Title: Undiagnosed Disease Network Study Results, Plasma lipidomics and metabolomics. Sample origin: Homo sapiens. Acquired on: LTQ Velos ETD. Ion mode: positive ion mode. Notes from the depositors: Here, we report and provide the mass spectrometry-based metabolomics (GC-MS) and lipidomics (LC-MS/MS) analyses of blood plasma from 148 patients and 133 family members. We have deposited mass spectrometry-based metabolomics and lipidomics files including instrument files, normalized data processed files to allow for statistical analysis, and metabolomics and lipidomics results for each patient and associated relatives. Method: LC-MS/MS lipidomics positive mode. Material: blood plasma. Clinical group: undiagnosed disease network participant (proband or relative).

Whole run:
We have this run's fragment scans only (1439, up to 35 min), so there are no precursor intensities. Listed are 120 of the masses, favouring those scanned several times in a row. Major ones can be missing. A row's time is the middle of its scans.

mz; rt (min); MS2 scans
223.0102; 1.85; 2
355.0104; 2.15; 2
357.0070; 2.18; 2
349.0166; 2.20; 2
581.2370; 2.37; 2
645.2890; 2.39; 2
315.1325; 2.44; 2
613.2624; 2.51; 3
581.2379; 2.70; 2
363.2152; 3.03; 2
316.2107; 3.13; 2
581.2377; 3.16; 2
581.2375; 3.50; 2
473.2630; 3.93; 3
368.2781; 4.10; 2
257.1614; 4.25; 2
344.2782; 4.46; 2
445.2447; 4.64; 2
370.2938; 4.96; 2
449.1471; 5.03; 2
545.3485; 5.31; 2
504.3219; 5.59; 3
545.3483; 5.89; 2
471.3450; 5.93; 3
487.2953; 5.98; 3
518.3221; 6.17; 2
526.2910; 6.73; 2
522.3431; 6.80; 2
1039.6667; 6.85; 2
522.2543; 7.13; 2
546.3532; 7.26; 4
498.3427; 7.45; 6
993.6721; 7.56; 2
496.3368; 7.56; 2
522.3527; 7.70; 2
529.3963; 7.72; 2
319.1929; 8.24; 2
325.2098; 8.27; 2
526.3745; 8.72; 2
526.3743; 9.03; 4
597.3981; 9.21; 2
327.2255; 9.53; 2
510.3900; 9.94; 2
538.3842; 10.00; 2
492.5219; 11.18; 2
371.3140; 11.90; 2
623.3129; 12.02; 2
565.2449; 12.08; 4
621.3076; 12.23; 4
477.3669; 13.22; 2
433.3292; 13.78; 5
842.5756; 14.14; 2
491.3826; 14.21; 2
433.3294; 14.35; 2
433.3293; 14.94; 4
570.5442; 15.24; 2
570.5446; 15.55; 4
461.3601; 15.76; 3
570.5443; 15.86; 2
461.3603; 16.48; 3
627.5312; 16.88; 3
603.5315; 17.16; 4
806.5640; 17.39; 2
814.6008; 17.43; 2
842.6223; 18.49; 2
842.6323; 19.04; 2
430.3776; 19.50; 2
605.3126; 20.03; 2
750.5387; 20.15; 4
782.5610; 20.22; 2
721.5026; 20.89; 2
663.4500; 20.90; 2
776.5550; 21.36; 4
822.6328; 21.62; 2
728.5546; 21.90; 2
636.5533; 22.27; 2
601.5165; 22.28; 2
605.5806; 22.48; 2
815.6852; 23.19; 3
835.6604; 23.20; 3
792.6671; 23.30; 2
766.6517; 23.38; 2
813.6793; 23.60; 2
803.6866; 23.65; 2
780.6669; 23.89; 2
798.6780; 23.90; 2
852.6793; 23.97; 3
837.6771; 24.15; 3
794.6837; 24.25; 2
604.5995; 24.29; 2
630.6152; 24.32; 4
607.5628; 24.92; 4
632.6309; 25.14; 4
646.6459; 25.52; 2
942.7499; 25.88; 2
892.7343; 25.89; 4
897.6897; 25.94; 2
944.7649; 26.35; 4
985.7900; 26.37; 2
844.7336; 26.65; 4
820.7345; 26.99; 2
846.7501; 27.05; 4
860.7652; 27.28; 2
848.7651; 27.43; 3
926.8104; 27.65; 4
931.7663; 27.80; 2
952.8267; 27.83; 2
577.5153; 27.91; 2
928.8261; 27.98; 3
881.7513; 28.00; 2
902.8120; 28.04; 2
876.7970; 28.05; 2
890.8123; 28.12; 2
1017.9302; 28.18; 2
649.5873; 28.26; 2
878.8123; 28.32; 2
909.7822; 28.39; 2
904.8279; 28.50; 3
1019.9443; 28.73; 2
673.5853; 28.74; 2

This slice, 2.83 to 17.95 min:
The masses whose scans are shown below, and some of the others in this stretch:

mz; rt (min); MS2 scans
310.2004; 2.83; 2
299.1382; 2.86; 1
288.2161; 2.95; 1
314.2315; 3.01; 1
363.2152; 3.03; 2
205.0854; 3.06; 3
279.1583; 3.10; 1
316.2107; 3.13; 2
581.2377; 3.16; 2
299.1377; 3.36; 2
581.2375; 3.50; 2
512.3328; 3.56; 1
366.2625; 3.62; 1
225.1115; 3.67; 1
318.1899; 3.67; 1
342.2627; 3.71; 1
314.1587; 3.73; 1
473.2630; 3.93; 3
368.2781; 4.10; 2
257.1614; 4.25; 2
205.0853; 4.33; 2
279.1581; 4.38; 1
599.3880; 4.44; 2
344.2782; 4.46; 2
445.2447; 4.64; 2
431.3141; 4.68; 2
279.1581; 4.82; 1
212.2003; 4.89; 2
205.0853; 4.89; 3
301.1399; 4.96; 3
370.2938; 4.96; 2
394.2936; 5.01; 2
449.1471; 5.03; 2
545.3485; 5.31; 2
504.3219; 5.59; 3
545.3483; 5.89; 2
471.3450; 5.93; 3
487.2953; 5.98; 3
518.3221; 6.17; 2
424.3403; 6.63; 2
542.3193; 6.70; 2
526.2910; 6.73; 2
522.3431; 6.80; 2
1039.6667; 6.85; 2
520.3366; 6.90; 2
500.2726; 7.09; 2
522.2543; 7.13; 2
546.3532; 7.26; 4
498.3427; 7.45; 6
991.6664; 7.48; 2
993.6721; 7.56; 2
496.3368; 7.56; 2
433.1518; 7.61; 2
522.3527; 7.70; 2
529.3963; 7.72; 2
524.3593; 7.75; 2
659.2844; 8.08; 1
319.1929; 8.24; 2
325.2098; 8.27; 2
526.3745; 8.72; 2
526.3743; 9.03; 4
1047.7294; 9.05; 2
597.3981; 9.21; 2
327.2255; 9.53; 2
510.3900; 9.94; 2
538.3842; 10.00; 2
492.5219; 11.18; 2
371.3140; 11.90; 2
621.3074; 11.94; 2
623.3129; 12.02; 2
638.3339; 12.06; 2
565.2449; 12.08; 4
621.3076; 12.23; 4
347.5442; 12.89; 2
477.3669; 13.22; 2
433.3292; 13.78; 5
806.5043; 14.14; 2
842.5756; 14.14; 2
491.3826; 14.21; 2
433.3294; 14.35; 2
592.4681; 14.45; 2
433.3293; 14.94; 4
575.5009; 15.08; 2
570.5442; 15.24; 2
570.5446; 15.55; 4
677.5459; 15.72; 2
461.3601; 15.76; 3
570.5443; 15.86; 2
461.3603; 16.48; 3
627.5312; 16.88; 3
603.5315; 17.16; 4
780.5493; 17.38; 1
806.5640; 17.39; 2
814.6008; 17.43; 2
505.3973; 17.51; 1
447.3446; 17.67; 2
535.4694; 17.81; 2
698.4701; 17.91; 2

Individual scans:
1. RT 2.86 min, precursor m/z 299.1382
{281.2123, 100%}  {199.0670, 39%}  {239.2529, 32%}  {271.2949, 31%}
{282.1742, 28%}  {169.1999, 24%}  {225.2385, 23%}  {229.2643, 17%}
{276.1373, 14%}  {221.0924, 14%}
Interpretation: Mass differences fit C6H6 to 221.0924. No formula scored well. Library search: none.

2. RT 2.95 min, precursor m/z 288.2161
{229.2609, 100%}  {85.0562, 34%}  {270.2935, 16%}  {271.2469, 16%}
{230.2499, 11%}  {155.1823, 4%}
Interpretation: Best ion formula, uncertain: C15H30NO4+. A better scan would help confirm this. Some main peaks are unassigned, so the spectrum may be mixed.

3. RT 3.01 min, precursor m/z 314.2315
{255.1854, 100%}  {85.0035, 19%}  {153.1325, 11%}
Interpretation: Best ion formula, uncertain: C17H32NO4+. A better scan would help confirm this.

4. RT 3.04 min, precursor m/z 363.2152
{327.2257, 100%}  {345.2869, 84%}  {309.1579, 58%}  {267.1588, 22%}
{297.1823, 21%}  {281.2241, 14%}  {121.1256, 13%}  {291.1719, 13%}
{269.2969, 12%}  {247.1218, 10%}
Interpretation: Composition C21H31O5+; not identified further. A better scan would help confirm this. Some main peaks are unassigned, so the spectrum may be mixed.

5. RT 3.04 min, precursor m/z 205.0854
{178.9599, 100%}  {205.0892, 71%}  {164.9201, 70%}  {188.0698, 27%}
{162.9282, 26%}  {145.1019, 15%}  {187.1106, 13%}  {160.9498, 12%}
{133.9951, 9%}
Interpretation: Likely inorganic or metal-containing ion. (p = 0.80)

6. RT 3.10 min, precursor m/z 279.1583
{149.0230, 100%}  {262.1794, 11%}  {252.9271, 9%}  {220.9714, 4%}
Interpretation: Composition C16H23O4+; not identified further. (p = 0.95). Class: Benzene and substituted derivatives. A better scan would help confirm this.
Peaks: m/z 149.0230 C8H5O3+
Possible structures for C16H22O4 [M+H]+ (probability): 24% Dibutyl phthalate, CCCCOC(=O)c1ccccc1C(=O)OCCCC | 5% Diisobutyl phthalate, CC(C)COC(=O)c1ccccc1C(=O)OCC(C)C | 4% Octyl hydrogen phthalate, CCCCCCCCOC(=O)c1ccccc1C(=O)O | 67% something else

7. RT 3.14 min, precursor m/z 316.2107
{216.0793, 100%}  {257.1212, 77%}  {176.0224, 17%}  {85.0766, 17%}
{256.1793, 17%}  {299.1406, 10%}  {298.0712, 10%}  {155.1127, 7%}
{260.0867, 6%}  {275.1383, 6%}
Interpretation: Best ion formula, uncertain: C16H30NO5+. A better scan would help confirm this. Some main peaks are unassigned, so the spectrum may be mixed.

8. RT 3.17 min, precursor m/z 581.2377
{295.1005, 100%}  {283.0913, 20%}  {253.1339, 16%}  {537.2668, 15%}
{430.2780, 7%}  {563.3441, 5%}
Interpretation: Best ion formula, uncertain: C33H33N4O6+. A better scan would help confirm this.

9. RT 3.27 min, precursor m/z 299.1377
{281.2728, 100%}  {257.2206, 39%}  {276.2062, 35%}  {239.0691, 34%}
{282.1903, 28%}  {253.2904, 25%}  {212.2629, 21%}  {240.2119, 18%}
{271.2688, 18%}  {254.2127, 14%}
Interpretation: Best ion formula, uncertain: C17H19N2O3+. A better scan would help confirm this. Some main peaks are unassigned, so the spectrum may be mixed.

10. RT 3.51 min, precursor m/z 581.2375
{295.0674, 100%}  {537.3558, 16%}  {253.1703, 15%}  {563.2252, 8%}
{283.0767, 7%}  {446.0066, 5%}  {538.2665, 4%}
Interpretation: Best ion formula, uncertain: C33H33N4O6+. A better scan would help confirm this. (p = 0.73).
Peaks: m/z 253.1703 C17H21N2+ | m/z 295.0674 C11H11N4O6+ | m/z 563.2252 C33H31N4O5+

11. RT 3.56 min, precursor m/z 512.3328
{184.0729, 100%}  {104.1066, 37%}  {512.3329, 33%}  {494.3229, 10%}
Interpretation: Tentatively the lipid LPC 16:0;O (C24H50NO8P, [M+H]+). (p = 0.99).
Peaks: m/z 104.1066 C5H14NO+ | m/z 184.0729 C5H15NO4P+ | m/z 494.3229 C24H49NO7P+ | m/z 512.3329 precursor

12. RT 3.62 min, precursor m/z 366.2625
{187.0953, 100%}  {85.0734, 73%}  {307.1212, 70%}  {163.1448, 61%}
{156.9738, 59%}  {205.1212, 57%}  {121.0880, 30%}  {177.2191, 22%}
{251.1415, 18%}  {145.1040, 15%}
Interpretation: Best ion formula, uncertain: C21H36NO4+. Some main peaks are unassigned, so the spectrum may be mixed.

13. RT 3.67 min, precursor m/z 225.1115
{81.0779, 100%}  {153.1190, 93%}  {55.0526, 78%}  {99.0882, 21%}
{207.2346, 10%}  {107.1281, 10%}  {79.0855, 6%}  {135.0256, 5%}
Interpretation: Best ion formula, uncertain: C12H17O4+. A better scan would help confirm this. Some main peaks are unassigned, so the spectrum may be mixed.

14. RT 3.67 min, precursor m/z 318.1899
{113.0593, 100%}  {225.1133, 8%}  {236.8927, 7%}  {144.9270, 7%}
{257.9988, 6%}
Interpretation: Likely formula C15H24O6 ([M+NH4]+, ion C15H28NO6+). A better scan would help confirm this. (p = 0.86).
Peaks: m/z 113.0593 C6H9O2+

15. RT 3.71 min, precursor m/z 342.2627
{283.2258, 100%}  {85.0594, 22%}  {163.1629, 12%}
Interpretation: Best ion formula, uncertain: C19H36NO4+. A better scan would help confirm this. (p = 0.70).
Peaks: m/z 283.2258 C17H31O3+

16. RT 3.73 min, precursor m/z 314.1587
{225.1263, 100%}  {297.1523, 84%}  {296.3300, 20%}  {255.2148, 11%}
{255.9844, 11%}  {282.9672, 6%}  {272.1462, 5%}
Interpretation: Best ion formula, uncertain: C15H24NO6+. A better scan would help confirm this. Some main peaks are unassigned, so the spectrum may be mixed.

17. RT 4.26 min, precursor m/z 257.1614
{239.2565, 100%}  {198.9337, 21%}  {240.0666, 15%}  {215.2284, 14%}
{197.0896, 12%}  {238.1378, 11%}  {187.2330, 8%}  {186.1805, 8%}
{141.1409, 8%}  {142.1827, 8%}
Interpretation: Best ion formula, uncertain: C14H22N2NaO+. This ion alone may not settle the call. Some main peaks are unassigned, so the spectrum may be mixed.

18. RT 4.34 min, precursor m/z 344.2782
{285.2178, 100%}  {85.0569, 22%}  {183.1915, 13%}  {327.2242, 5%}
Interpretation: Best ion formula, uncertain: C19H38NO4+. A better scan would help confirm this. Some main peaks are unassigned, so the spectrum may be mixed.

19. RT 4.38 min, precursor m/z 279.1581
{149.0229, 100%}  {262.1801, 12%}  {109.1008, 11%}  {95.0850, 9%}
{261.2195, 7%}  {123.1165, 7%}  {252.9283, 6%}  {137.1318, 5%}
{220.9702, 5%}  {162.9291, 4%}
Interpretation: Likely formula C16H22O4 ([M+H]+, ion C16H23O4+). (p = 0.94). Class: Benzene and substituted derivatives.
Peaks: m/z 95.0850 C7H11+ | m/z 109.1008 C8H13+ | m/z 123.1165 C9H15+ | m/z 137.1318 C10H17+ | m/z 149.0229 C8H5O3+

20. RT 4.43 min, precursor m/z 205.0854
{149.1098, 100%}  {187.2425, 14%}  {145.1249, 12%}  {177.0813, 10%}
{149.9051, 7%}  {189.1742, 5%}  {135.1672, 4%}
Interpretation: Best ion formula, uncertain: C12H13O3+. A better scan would help confirm this. Some main peaks are unassigned, so the spectrum may be mixed.

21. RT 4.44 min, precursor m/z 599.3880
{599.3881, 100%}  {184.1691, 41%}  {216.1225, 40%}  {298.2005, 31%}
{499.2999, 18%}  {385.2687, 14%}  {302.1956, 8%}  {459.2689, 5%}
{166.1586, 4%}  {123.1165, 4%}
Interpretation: Small ions: 166.1586 C11H20N+, 123.1165 C9H15+. Ranked ion formulas (unconfirmed): C31H55N2O9+ 0.18. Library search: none.

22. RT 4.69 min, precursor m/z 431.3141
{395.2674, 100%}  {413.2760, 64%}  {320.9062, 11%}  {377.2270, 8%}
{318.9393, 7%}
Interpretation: Composition C27H43O4+; not identified further. A better scan would help confirm this. Some main peaks are unassigned, so the spectrum may be mixed.

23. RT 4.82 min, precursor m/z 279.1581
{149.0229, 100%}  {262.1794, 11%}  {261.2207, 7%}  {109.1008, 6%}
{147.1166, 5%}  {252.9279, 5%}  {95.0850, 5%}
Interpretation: Likely formula C16H22O4 ([M+H]+, ion C16H23O4+). (p = 0.95).
Peaks: m/z 95.0850 C7H11+ | m/z 109.1008 C8H13+ | m/z 147.1166 C11H15+ | m/z 149.0229 C8H5O3+

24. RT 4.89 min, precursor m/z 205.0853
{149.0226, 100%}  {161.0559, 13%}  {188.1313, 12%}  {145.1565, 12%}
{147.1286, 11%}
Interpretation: Likely formula C12H12O3 ([M+H]+, ion C12H13O3+). (p = 0.70).
Peaks: m/z 149.0226 C8H5O3+

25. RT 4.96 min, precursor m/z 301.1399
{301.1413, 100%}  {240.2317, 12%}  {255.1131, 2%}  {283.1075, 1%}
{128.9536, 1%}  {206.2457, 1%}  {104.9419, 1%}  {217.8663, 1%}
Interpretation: Composition C16H22NaO4+; not identified further. This ion alone may not settle the call.

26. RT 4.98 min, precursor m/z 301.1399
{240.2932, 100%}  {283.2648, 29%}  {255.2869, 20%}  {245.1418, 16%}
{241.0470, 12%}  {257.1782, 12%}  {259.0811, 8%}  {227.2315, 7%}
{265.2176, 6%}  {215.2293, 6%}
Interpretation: Composition C16H22NaO4+; not identified further. This ion alone may not settle the call. Some main peaks are unassigned, so the spectrum may be mixed.

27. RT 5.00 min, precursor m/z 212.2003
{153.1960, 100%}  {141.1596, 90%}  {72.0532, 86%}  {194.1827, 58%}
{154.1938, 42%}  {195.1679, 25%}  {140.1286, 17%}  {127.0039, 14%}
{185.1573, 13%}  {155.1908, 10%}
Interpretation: Best ion formula, uncertain: C13H26NO+. A better scan would help confirm this. Some main peaks are unassigned, so the spectrum may be mixed.

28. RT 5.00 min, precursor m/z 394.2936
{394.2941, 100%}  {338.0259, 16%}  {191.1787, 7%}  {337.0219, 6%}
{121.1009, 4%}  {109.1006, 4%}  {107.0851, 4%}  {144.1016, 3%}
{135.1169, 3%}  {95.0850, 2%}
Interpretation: Small ions: 144.1016 C7H14NO2+, 135.1169 C10H15+, 121.1009 C9H13+, 109.1006 C8H13+, 107.0851 C8H11+, 95.0850 C7H11+. No formula scored well. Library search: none.

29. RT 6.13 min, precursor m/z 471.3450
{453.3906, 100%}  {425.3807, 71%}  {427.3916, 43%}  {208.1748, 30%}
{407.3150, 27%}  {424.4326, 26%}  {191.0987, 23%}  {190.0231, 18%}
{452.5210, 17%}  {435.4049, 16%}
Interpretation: Best ion formula, uncertain: C30H47O4+. Some main peaks are unassigned, so the spectrum may be mixed.

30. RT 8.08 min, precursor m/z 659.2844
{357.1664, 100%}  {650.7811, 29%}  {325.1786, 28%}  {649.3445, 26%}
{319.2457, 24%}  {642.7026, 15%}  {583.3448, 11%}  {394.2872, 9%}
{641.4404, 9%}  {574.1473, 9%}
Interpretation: Best ion formula, uncertain: C33H50NaO8P2+. This ion alone may not settle the call.

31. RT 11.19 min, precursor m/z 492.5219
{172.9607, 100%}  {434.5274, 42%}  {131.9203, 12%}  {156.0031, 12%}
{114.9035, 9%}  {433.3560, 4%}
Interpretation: Likely inorganic or metal-containing ion. (p = 0.65)

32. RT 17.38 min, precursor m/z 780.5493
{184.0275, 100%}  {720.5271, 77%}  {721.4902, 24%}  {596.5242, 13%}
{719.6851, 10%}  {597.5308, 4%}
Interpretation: Likely the lipid PC 36:5 (C44H78NO8P, [M+H]+). (p = 0.79).
Peaks: m/z 184.0275 C8H9O3P+• | m/z 596.5242 C36H70NO5+ | m/z 720.5271 C42H75NO6P+

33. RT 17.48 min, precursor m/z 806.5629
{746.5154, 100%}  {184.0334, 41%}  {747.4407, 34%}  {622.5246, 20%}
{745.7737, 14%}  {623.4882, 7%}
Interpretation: Best ion formula, uncertain: C46H81NO8P+. A better scan would help confirm this.

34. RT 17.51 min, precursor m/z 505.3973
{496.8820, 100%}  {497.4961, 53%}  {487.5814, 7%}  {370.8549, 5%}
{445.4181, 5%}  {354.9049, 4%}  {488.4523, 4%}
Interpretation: Best ion formula, uncertain: C30H53N2O4+. A better scan would help confirm this. Some main peaks are unassigned, so the spectrum may be mixed.

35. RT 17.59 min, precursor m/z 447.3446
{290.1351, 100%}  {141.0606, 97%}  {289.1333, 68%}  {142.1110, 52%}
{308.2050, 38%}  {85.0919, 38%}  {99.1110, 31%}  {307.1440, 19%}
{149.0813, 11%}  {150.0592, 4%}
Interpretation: Best ion formula, uncertain: C28H47O4+. A better scan would help confirm this. Some main peaks are unassigned, so the spectrum may be mixed.

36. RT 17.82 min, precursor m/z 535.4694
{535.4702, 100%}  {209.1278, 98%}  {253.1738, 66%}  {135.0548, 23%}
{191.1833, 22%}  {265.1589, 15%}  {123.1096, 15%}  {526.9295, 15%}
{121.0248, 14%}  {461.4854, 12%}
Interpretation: Composition C34H63O4+; not identified further. A better scan would help confirm this. Some main peaks are unassigned, so the spectrum may be mixed.

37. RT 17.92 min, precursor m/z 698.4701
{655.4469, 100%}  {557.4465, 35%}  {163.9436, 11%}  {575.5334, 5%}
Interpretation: Composition C36H70NNaO8P+; not identified further. A better scan would help confirm this. Some main peaks are unassigned, so the spectrum may be mixed.

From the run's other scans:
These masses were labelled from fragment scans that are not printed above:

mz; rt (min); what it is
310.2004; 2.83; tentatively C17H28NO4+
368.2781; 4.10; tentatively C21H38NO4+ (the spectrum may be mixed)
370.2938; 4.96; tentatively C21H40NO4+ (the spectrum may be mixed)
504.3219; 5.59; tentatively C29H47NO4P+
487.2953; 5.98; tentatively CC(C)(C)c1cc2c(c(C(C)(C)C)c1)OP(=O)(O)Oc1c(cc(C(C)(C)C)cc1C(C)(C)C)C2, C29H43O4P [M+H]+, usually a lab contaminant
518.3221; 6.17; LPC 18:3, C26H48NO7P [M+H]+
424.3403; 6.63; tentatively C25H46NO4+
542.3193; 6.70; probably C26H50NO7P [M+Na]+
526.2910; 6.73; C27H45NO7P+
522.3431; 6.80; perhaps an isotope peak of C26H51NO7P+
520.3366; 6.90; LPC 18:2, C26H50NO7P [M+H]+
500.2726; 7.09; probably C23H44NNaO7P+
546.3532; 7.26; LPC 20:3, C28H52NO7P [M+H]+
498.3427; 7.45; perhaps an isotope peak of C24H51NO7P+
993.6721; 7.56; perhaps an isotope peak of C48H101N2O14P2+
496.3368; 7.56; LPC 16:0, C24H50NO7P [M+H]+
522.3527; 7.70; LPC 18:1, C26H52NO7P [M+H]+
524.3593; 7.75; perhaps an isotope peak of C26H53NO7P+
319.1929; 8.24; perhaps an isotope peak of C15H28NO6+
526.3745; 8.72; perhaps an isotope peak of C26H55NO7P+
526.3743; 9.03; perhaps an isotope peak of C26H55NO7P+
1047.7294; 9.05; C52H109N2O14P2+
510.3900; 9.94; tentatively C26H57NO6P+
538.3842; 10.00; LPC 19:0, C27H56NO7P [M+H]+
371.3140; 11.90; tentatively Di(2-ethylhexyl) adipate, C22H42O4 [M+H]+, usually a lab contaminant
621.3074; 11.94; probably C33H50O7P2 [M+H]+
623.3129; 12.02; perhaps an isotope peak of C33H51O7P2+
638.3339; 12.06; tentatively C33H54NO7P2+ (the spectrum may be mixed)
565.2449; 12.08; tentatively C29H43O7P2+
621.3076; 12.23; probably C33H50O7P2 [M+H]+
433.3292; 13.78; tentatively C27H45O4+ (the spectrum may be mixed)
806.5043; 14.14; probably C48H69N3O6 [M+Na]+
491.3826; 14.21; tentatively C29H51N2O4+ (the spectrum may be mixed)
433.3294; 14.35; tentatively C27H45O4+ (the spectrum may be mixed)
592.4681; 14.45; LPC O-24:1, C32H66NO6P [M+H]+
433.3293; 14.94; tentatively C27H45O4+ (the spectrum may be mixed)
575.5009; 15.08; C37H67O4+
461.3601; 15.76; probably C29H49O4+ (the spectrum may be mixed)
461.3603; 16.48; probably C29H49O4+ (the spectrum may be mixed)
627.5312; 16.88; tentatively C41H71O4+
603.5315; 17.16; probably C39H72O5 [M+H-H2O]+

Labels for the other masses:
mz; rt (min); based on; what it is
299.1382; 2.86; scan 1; unknown
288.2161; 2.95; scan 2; tentatively C15H30NO4+ (the spectrum may be mixed)
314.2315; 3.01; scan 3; tentatively C17H32NO4+
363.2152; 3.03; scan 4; probably C21H31O5+ (the spectrum may be mixed)
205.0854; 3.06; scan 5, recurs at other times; probably an inorganic or metal-containing ion (perhaps background, or a peak's tail)
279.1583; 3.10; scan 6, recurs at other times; probably C16H23O4+ (perhaps background, or a peak's tail)
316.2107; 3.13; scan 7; tentatively C16H30NO5+ (the spectrum may be mixed)
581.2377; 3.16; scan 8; tentatively C33H33N4O6+
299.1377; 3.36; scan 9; tentatively C17H19N2O3+ (the spectrum may be mixed)
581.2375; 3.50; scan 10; tentatively C33H33N4O6+
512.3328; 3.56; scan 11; tentatively LPC 16:0;O, C24H50NO8P [M+H]+
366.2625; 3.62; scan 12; tentatively C21H36NO4+ (the spectrum may be mixed)
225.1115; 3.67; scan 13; tentatively C12H17O4+ (the spectrum may be mixed)
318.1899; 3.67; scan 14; probably C15H24O6 [M+NH4]+
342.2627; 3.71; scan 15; tentatively C19H36NO4+
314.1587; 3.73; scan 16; tentatively C15H24NO6+ (the spectrum may be mixed)
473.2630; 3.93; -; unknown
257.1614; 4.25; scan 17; tentatively C14H22N2NaO+ (the spectrum may be mixed)
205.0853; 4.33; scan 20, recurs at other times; tentatively C12H13O3+ (the spectrum may be mixed) (perhaps background, or a peak's tail)
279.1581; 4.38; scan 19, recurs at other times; probably C16H22O4 [M+H]+ (perhaps background, or a peak's tail)
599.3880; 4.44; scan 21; unknown
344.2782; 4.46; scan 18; tentatively C19H38NO4+ (the spectrum may be mixed)
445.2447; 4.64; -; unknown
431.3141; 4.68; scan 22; probably C27H43O4+ (the spectrum may be mixed)
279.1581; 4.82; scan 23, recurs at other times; probably C16H22O4 [M+H]+ (perhaps background, or a peak's tail)
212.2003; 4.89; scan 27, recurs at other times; tentatively C13H26NO+ (the spectrum may be mixed) (perhaps background, or a peak's tail)
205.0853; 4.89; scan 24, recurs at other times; probably C12H12O3 [M+H]+ (perhaps background, or a peak's tail)
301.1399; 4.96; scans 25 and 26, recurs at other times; probably C16H22NaO4+ (perhaps background, or a peak's tail)
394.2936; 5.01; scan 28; unknown
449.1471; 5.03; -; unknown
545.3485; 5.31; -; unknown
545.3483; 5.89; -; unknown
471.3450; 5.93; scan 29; tentatively C30H47O4+ (the spectrum may be mixed)
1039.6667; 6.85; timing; probably [2M+H]+ of the molecule that gives 520.3366 (LPC 18:2)
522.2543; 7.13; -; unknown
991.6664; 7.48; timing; probably [2M+H]+ of the molecule that gives 496.3368 (LPC 16:0)
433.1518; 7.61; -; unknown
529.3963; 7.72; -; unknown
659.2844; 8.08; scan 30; tentatively C33H50NaO8P2+
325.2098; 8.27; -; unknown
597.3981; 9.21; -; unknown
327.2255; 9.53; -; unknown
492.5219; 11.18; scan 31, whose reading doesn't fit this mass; unknown
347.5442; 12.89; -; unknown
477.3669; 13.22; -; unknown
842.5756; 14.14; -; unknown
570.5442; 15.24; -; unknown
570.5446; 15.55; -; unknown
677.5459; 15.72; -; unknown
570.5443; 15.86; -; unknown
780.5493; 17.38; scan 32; likely PC 36:5, C44H78NO8P [M+H]+
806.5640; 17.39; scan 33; tentatively C46H81NO8P+
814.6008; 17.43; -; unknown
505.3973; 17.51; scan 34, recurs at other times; tentatively C30H53N2O4+ (the spectrum may be mixed) (perhaps background, or a peak's tail)
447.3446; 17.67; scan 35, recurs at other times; tentatively C28H47O4+ (the spectrum may be mixed) (perhaps background, or a peak's tail)
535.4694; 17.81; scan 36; probably C34H63O4+ (the spectrum may be mixed)
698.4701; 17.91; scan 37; probably C36H70NNaO8P+ (the spectrum may be mixed)

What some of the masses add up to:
- At 6.90 min, 2 masses probably come from one molecule, LPC 18:2 (C26H50NO7P): 520.3366 [M+H]+ and 1039.6667 [2M+H]+.
- At 7.56 min, 2 masses probably come from one molecule, LPC 16:0 (C24H50NO7P): 496.3368 [M+H]+ and 991.6664 [2M+H]+.